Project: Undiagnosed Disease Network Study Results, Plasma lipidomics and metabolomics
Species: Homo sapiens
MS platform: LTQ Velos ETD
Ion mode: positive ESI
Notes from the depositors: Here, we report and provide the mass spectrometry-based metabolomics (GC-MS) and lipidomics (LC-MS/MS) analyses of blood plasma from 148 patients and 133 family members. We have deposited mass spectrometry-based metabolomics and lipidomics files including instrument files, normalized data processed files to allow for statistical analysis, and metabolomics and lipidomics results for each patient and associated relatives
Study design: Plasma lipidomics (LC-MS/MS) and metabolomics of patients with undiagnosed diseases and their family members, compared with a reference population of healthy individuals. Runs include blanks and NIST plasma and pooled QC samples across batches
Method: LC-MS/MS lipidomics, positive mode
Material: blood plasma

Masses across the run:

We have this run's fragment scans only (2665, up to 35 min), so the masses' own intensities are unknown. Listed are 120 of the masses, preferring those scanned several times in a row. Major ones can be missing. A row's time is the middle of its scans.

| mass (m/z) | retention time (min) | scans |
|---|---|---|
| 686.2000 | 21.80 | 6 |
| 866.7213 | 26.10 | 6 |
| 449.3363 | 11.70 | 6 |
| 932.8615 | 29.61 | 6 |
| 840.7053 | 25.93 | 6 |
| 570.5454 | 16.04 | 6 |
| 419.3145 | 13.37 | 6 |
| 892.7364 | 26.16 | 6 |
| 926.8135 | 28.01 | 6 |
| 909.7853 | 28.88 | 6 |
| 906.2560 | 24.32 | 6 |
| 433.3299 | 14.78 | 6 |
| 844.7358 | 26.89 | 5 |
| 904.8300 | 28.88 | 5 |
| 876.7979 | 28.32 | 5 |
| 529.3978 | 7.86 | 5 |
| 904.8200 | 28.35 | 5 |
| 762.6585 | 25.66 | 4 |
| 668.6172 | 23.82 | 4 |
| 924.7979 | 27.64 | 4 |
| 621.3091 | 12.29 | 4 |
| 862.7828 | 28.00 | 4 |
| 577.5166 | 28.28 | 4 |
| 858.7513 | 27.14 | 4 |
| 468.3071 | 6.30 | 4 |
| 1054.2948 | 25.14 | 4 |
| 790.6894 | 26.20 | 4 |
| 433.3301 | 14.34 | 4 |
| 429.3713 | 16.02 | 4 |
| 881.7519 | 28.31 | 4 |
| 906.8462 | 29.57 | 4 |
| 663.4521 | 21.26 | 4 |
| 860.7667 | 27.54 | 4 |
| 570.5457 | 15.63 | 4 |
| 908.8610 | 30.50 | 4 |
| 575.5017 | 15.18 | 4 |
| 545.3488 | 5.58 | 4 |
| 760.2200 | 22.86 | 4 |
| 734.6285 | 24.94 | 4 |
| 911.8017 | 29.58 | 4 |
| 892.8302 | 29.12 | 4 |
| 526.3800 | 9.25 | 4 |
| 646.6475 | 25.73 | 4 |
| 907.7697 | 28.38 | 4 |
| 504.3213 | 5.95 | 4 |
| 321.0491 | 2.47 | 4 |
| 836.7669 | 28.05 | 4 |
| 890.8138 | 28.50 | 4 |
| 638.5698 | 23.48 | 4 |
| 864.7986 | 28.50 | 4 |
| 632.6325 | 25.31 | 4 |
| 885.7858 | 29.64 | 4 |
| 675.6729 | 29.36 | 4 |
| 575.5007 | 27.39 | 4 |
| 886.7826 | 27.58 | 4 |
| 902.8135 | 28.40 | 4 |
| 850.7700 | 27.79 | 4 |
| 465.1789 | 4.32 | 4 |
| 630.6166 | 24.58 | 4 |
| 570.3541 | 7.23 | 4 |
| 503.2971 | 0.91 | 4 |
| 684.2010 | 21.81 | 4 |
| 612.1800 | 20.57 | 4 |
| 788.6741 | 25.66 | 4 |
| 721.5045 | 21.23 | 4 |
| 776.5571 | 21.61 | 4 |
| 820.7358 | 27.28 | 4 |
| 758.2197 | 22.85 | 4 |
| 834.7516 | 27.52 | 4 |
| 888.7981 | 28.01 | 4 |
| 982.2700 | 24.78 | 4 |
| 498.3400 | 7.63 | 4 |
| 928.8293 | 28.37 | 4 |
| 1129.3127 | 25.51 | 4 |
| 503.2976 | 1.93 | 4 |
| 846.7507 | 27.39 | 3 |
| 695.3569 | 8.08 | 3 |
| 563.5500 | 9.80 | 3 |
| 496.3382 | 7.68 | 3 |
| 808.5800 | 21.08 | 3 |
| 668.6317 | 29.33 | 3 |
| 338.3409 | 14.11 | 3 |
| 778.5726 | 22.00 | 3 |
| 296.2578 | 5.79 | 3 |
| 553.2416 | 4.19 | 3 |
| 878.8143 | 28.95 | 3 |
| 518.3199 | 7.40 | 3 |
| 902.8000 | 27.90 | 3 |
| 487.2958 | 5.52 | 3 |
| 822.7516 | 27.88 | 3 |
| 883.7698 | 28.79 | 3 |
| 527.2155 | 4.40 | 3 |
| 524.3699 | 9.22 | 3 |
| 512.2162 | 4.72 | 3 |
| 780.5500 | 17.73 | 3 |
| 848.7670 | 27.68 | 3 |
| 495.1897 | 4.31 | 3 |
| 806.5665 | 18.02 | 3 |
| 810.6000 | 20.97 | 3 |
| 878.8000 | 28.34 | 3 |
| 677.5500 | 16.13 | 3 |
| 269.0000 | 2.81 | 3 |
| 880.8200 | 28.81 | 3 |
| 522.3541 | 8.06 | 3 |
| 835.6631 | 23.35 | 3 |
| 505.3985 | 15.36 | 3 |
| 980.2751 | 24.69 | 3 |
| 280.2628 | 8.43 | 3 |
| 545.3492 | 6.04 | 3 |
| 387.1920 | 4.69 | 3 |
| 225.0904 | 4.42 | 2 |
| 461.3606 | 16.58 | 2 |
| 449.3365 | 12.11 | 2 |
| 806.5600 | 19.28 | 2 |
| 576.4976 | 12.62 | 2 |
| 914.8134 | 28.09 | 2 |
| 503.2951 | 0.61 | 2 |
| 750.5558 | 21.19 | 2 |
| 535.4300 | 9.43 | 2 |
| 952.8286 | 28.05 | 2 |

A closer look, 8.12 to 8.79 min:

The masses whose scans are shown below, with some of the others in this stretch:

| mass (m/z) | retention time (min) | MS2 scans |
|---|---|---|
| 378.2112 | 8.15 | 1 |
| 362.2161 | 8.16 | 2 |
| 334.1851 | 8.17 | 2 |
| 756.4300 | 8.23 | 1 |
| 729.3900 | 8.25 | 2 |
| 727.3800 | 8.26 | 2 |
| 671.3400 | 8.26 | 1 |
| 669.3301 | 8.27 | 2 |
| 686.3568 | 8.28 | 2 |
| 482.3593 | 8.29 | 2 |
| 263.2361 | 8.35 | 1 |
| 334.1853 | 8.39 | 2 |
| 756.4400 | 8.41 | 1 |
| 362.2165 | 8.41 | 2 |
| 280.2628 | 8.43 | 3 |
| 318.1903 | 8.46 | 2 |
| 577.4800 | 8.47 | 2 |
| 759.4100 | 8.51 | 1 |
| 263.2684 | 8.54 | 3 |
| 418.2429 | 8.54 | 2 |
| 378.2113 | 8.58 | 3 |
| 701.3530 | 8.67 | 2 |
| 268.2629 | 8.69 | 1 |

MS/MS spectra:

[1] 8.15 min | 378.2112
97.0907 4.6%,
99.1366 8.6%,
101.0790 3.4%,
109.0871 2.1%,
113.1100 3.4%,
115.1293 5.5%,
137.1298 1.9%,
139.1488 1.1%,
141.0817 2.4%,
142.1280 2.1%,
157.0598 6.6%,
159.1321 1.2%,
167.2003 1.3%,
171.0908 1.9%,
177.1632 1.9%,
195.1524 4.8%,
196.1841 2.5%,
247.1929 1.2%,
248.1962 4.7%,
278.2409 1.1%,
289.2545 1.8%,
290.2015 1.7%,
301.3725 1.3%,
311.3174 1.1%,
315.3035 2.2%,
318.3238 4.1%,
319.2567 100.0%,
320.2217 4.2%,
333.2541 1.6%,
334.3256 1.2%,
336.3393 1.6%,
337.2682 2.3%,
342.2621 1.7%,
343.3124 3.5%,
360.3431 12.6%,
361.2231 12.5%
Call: Best ion formula, uncertain: C17H32NO8+. This scan alone may not settle the call. Some main peaks are unassigned, so the spectrum may be mixed.

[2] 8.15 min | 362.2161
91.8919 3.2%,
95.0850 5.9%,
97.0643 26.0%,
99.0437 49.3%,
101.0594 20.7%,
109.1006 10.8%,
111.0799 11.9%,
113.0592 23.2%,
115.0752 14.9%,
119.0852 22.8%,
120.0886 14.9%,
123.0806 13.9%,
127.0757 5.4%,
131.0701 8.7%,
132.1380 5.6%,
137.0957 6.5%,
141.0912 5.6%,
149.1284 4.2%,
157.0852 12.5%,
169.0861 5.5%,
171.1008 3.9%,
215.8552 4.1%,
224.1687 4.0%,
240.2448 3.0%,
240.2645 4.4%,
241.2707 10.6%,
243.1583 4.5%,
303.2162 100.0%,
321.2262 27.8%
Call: Likely formula C17H28O7 ([M+NH4]+, ion C17H32NO7+). This scan alone may not settle the call.
Peak assignments:
- m/z 95.0850 C7H11+
- m/z 97.0643 C6H9O+
- m/z 99.0437 C5H7O2+
- m/z 101.0594 C5H9O2+
- m/z 109.1006 C8H13+
- m/z 111.0799 C7H11O+
- m/z 113.0592 C6H9O2+
- m/z 115.0752 C6H11O2+
- m/z 119.0852 C9H11+
- m/z 123.0806 C8H11O+
- m/z 127.0757 C7H11O2+
- m/z 131.0701 C6H11O3+
- m/z 137.0957 C9H13O+
- m/z 141.0912 C8H13O2+
- m/z 157.0852 C8H13O3+
- m/z 169.0861 C9H13O3+
- m/z 243.1583 C13H23O4+
- m/z 303.2162 C16H31O5+

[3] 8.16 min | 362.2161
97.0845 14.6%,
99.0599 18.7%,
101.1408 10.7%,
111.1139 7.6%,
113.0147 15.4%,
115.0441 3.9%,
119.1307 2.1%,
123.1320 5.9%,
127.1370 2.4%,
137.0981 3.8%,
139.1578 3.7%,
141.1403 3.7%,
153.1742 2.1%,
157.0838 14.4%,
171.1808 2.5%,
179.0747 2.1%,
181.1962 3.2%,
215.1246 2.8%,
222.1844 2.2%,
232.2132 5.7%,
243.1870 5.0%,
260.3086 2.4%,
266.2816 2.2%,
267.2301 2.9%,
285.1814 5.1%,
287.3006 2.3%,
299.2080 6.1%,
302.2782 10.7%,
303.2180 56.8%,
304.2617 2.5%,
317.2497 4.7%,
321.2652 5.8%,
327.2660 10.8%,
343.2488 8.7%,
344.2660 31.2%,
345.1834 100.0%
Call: Ion formula C17H32NO7+; adduct and structure open. This scan alone may not settle the call.

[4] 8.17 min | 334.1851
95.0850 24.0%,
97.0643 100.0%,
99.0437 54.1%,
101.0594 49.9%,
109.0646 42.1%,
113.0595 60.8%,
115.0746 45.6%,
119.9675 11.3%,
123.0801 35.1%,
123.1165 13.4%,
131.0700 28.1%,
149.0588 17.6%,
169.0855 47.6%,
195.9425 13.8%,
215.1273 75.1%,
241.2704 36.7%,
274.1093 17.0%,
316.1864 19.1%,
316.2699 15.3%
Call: Best ion formula, uncertain: C15H28NO7+. The call may need more than this one scan.
Peak assignments:
- m/z 95.0850 C7H11+
- m/z 97.0643 C6H9O+
- m/z 99.0437 C5H7O2+
- m/z 101.0594 C5H9O2+
- m/z 109.0646 C7H9O+
- m/z 113.0595 C6H9O2+
- m/z 115.0746 C6H11O2+
- m/z 123.0801 C8H11O+
- m/z 123.1165 C9H15+
- m/z 131.0700 C6H11O3+
- m/z 149.0588 C9H9O2+
- m/z 169.0855 C9H13O3+
- m/z 215.1273 C11H19O4+

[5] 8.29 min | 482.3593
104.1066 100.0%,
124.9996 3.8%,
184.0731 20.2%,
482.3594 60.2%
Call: Probably LPC O-16:0, C24H52NO6P, as [M+H]+.
Peak assignments:
- m/z 104.1066 C5H14NO+
- m/z 184.0731 C5H15NO4P+
- m/z 482.3594 precursor

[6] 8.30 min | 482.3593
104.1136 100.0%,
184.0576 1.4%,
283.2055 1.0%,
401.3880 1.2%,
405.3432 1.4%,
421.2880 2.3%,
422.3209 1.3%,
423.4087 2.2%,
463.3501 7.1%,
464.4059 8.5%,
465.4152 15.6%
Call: Ion formula C24H53NO6P+; adduct and structure open. This scan alone may not settle the call. Some main peaks are unassigned, so the spectrum may be mixed.

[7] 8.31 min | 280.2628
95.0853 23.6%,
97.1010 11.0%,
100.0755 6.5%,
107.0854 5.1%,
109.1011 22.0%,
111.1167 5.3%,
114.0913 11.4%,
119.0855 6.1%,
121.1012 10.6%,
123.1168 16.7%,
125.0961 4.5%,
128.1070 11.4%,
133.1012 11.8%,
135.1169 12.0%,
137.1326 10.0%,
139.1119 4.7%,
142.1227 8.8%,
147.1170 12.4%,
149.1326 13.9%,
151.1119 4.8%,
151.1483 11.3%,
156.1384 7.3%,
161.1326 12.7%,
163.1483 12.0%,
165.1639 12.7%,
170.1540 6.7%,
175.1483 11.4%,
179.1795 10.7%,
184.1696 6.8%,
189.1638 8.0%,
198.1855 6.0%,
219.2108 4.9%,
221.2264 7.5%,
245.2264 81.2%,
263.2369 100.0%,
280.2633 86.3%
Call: Probably FA 18:2 amide, C18H33NO, as [M+H]+.
Peak assignments:
- m/z 95.0853 C7H11+
- m/z 97.1010 C7H13+
- m/z 100.0755 C5H10NO+
- m/z 107.0854 C8H11+
- m/z 109.1011 C8H13+
- m/z 111.1167 C8H15+
- m/z 114.0913 C6H12NO+
- m/z 119.0855 C9H11+
- m/z 121.1012 C9H13+
- m/z 123.1168 C9H15+
- m/z 125.0961 C8H13O+
- m/z 128.1070 C7H14NO+
- m/z 133.1012 C10H13+
- m/z 135.1169 C10H15+
- m/z 137.1326 C10H17+
- m/z 139.1119 C9H15O+
- m/z 142.1227 C8H16NO+
- m/z 147.1170 C11H15+
- m/z 149.1326 C11H17+
- m/z 151.1119 C10H15O+
- m/z 151.1483 C11H19+
- m/z 156.1384 C9H18NO+
- m/z 163.1483 C12H19+
- m/z 165.1639 C12H21+
- m/z 170.1540 C10H20NO+
- m/z 179.1795 C13H23+
- m/z 184.1696 C11H22NO+
- m/z 198.1855 C12H24NO+
- m/z 219.2108 C16H27+
- m/z 221.2264 C16H29+
- m/z 245.2264 C18H29+
- m/z 263.2369 C18H31O+
- m/z 280.2633 precursor

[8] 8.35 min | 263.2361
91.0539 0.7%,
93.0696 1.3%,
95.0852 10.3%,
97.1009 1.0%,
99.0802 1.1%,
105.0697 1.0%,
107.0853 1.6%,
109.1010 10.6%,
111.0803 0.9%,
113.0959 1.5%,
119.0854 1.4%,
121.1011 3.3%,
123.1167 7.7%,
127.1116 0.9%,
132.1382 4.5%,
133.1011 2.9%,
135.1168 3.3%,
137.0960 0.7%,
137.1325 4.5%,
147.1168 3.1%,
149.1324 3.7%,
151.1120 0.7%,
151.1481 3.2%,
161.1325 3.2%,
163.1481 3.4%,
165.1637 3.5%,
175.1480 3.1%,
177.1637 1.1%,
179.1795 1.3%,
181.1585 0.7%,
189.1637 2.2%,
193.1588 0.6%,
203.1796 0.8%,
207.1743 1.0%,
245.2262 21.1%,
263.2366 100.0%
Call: Appears at about the same time as scan 7, and the two masses fit one molecule, C18H33NO, as [M+H]+ there and [M+H-NH3]+ here. The ion is then C18H31O+.
Peak assignments:
- m/z 93.0696 C7H9+
- m/z 95.0852 C7H11+
- m/z 97.1009 C7H13+
- m/z 99.0802 C6H11O+
- m/z 105.0697 C8H9+
- m/z 107.0853 C8H11+
- m/z 109.1010 C8H13+
- m/z 111.0803 C7H11O+
- m/z 113.0959 C7H13O+
- m/z 119.0854 C9H11+
- m/z 121.1011 C9H13+
- m/z 123.1167 C9H15+
- m/z 127.1116 C8H15O+
- m/z 133.1011 C10H13+
- m/z 135.1168 C10H15+
- m/z 137.1325 C10H17+
- m/z 147.1168 C11H15+
- m/z 149.1324 C11H17+
- m/z 151.1481 C11H19+
- m/z 161.1325 C12H17+
- m/z 163.1481 C12H19+
- m/z 165.1637 C12H21+
- m/z 175.1480 C13H19+
- m/z 177.1637 C13H21+
- m/z 179.1795 C13H23+
- m/z 189.1637 C14H21+
- m/z 207.1743 C14H23O+
- m/z 245.2262 C18H29+
- m/z 263.2366 precursor

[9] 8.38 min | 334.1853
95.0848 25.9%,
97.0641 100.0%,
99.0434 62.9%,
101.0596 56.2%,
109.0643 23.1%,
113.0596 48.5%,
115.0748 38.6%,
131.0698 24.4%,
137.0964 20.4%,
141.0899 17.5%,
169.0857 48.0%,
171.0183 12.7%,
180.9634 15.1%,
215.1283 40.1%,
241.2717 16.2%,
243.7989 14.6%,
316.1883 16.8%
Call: Best ion formula, uncertain: C15H28NO7+. The call may need more than this one scan.
Peak assignments:
- m/z 95.0848 C7H11+
- m/z 97.0641 C6H9O+
- m/z 99.0434 C5H7O2+
- m/z 101.0596 C5H9O2+
- m/z 109.0643 C7H9O+
- m/z 113.0596 C6H9O2+
- m/z 115.0748 C6H11O2+
- m/z 131.0698 C6H11O3+
- m/z 137.0964 C9H13O+
- m/z 141.0899 C8H13O2+
- m/z 169.0857 C9H13O3+
- m/z 215.1283 C11H19O4+

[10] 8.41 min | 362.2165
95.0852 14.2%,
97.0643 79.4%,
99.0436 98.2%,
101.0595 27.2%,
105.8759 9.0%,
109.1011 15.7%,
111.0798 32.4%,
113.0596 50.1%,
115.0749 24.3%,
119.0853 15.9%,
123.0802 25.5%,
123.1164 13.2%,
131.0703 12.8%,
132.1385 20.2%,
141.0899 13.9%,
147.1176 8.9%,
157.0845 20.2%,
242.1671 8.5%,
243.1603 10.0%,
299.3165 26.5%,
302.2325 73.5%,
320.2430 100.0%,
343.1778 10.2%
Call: Ion formula C17H32NO7+; adduct and structure open. This scan alone may not settle the call.
Peak assignments:
- m/z 95.0852 C7H11+
- m/z 97.0643 C6H9O+
- m/z 99.0436 C5H7O2+
- m/z 101.0595 C5H9O2+
- m/z 109.1011 C8H13+
- m/z 111.0798 C7H11O+
- m/z 113.0596 C6H9O2+
- m/z 115.0749 C6H11O2+
- m/z 119.0853 C9H11+
- m/z 123.0802 C8H11O+
- m/z 123.1164 C9H15+
- m/z 131.0703 C6H11O3+
- m/z 141.0899 C8H13O2+

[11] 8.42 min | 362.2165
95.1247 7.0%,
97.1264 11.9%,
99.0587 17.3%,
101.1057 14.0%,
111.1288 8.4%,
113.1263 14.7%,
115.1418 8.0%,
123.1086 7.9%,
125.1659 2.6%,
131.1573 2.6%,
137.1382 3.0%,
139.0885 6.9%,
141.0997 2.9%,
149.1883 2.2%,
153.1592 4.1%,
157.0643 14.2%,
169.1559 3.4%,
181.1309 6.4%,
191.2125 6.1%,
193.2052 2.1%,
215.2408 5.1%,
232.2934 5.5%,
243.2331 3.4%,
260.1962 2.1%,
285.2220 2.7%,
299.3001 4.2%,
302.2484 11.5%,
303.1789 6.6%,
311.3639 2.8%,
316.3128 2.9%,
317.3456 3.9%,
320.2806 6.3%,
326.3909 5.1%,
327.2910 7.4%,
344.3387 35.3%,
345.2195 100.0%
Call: Ion formula C17H32NO7+; adduct and structure open. This scan alone may not settle the call.

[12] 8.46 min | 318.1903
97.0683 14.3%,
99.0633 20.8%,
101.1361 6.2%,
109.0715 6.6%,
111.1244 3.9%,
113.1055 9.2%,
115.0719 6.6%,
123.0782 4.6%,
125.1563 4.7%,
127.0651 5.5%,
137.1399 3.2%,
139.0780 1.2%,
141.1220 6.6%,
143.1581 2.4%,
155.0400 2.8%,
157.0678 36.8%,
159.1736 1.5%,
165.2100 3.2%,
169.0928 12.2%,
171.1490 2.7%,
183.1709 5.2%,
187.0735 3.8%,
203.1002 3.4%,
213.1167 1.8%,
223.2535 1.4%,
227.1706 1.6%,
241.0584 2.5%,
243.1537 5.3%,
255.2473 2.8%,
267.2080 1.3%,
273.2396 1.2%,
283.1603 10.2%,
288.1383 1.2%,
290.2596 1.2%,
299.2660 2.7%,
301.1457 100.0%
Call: Ion formula C15H28NO6+; adduct and structure open. This scan alone may not settle the call. Some main peaks are unassigned, so the spectrum may be mixed.

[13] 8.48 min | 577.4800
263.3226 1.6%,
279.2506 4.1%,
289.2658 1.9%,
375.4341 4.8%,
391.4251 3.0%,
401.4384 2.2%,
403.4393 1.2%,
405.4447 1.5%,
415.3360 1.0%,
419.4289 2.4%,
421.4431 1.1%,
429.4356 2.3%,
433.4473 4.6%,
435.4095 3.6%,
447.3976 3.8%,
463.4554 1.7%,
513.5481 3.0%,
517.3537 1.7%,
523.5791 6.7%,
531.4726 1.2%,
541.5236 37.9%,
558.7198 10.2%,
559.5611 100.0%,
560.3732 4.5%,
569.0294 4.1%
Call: Ion formula C36H65O5+; adduct and structure open. This scan alone may not settle the call. Some main peaks are unassigned, so the spectrum may be mixed.

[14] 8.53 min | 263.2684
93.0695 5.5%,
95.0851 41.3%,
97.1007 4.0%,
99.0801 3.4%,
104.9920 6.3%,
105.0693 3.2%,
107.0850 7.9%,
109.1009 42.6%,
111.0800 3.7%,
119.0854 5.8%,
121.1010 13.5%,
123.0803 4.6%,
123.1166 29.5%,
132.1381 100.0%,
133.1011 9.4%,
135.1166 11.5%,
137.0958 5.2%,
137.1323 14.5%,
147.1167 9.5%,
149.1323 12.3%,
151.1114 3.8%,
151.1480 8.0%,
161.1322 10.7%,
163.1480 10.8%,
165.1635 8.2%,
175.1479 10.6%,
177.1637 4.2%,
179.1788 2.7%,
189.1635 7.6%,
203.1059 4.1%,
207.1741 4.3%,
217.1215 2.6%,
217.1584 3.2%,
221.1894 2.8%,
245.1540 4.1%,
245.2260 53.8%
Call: Best ion formula, uncertain: C14H35N2O2+. This scan alone may not settle the call.
Peak assignments:
- m/z 93.0695 C7H9+
- m/z 95.0851 C7H11+
- m/z 107.0850 C8H11+
- m/z 109.1009 C8H13+
- m/z 121.1010 C9H13+
- m/z 123.1166 C9H15+
- m/z 132.1381 C7H18NO+
- m/z 135.1166 C10H15+
- m/z 137.1323 C10H17+

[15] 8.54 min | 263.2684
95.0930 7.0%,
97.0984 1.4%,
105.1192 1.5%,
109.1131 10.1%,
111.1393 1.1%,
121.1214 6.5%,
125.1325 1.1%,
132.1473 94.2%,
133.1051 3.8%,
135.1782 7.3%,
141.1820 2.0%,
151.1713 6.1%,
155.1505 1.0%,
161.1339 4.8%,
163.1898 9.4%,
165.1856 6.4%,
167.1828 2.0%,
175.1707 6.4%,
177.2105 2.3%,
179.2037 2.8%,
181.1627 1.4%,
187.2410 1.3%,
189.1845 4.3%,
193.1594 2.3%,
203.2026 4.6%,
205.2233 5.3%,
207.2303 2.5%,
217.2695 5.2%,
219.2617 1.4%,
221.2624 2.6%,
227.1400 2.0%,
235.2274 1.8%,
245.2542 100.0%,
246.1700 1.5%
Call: Best ion formula, uncertain: C14H35N2O2+. This scan alone may not settle the call. Some main peaks are unassigned, so the spectrum may be mixed.

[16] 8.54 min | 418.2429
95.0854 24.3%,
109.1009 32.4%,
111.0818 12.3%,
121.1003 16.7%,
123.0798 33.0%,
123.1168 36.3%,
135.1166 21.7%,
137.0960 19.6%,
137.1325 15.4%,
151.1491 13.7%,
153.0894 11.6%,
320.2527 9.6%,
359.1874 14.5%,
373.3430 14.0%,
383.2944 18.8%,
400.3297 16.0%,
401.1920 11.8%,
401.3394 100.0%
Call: Best ion formula, uncertain: C20H36NO8+. This scan alone may not settle the call.

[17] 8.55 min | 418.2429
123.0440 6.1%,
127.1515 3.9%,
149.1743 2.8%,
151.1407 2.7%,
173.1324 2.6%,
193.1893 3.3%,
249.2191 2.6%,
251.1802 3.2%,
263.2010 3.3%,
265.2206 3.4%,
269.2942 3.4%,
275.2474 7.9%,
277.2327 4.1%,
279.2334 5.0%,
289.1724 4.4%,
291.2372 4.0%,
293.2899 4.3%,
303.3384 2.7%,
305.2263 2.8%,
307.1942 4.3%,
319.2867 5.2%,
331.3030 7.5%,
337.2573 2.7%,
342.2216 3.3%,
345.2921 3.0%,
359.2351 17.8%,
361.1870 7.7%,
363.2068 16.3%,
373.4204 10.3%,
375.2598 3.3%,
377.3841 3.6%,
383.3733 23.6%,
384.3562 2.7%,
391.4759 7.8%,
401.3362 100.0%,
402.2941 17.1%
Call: Best ion formula, uncertain: C20H36NO8+. This scan alone may not settle the call. Some main peaks are unassigned, so the spectrum may be mixed.

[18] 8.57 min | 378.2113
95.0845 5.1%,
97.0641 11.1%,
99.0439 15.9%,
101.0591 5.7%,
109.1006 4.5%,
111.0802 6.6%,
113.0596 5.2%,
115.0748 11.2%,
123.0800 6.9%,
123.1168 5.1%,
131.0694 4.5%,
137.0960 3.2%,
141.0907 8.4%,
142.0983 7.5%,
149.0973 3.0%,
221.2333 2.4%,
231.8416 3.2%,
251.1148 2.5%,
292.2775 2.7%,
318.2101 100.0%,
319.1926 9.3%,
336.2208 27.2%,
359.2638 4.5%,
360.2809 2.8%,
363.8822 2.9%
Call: Fragments with one fitting formula: 141.0907 C8H13O2+, 123.1168 C9H15+, 123.0800 C8H11O+, 113.0596 C6H9O2+, 111.0802 C7H11O+, 99.0439 C5H7O2+. Formula: undetermined. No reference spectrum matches.

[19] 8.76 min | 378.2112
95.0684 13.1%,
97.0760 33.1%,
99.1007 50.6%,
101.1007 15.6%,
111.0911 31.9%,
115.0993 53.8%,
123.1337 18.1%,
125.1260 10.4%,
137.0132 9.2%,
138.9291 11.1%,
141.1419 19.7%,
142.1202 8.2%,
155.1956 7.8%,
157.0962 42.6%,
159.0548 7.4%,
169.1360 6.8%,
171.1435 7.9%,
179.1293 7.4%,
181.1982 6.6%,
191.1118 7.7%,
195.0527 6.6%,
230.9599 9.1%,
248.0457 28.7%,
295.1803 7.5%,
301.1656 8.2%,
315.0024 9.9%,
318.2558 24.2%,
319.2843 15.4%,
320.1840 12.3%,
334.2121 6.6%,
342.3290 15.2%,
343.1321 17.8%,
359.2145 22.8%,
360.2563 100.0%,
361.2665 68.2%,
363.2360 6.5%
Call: Fragments with one fitting formula: 111.0911 C6H11N2+, 97.0760 C5H9N2+. Formula: undetermined. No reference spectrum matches.

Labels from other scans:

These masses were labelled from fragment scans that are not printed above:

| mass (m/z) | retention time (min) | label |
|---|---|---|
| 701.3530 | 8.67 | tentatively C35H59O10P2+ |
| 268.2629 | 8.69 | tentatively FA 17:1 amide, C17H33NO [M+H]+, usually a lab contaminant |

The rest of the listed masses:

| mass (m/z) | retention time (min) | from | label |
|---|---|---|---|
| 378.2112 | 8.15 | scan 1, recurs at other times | tentatively C17H32NO8+ (the spectrum may be mixed) (perhaps background, or a peak's tail) |
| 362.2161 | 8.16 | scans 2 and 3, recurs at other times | probably C17H28O7 [M+NH4]+ (perhaps background, or a peak's tail) |
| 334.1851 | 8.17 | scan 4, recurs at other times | tentatively C15H28NO7+ (perhaps background, or a peak's tail) |
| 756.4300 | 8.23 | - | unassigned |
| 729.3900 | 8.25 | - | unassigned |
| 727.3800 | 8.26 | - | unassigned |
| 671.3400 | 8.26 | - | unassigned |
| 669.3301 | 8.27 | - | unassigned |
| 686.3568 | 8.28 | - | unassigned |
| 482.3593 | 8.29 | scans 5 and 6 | likely LPC O-16:0, C24H52NO6P [M+H]+ |
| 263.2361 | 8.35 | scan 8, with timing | probably [M+H-NH3]+ of the molecule that gives 280.2628 (likely FA 18:2 amide) |
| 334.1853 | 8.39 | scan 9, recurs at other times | tentatively C15H28NO7+ (perhaps background, or a peak's tail) |
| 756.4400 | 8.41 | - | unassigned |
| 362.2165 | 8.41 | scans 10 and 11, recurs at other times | probably C17H32NO7+ (perhaps background, or a peak's tail) |
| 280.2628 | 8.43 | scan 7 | likely FA 18:2 amide, C18H33NO [M+H]+ |
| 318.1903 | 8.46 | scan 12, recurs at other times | probably C15H28NO6+ (the spectrum may be mixed) (perhaps background, or a peak's tail) |
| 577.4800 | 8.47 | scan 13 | probably C36H65O5+ (the spectrum may be mixed) |
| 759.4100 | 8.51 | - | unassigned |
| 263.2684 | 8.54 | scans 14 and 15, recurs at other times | tentatively C14H35N2O2+ (perhaps background, or a peak's tail) |
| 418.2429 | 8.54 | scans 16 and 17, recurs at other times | tentatively C20H36NO8+ (perhaps background, or a peak's tail) |
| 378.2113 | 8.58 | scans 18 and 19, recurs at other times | unassigned (perhaps background, or a peak's tail) |

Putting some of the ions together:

- At 8.43 min, 2 masses probably come from one molecule, likely FA 18:2 amide (C18H33NO): 280.2628 [M+H]+ and 263.2361 [M+H-NH3]+.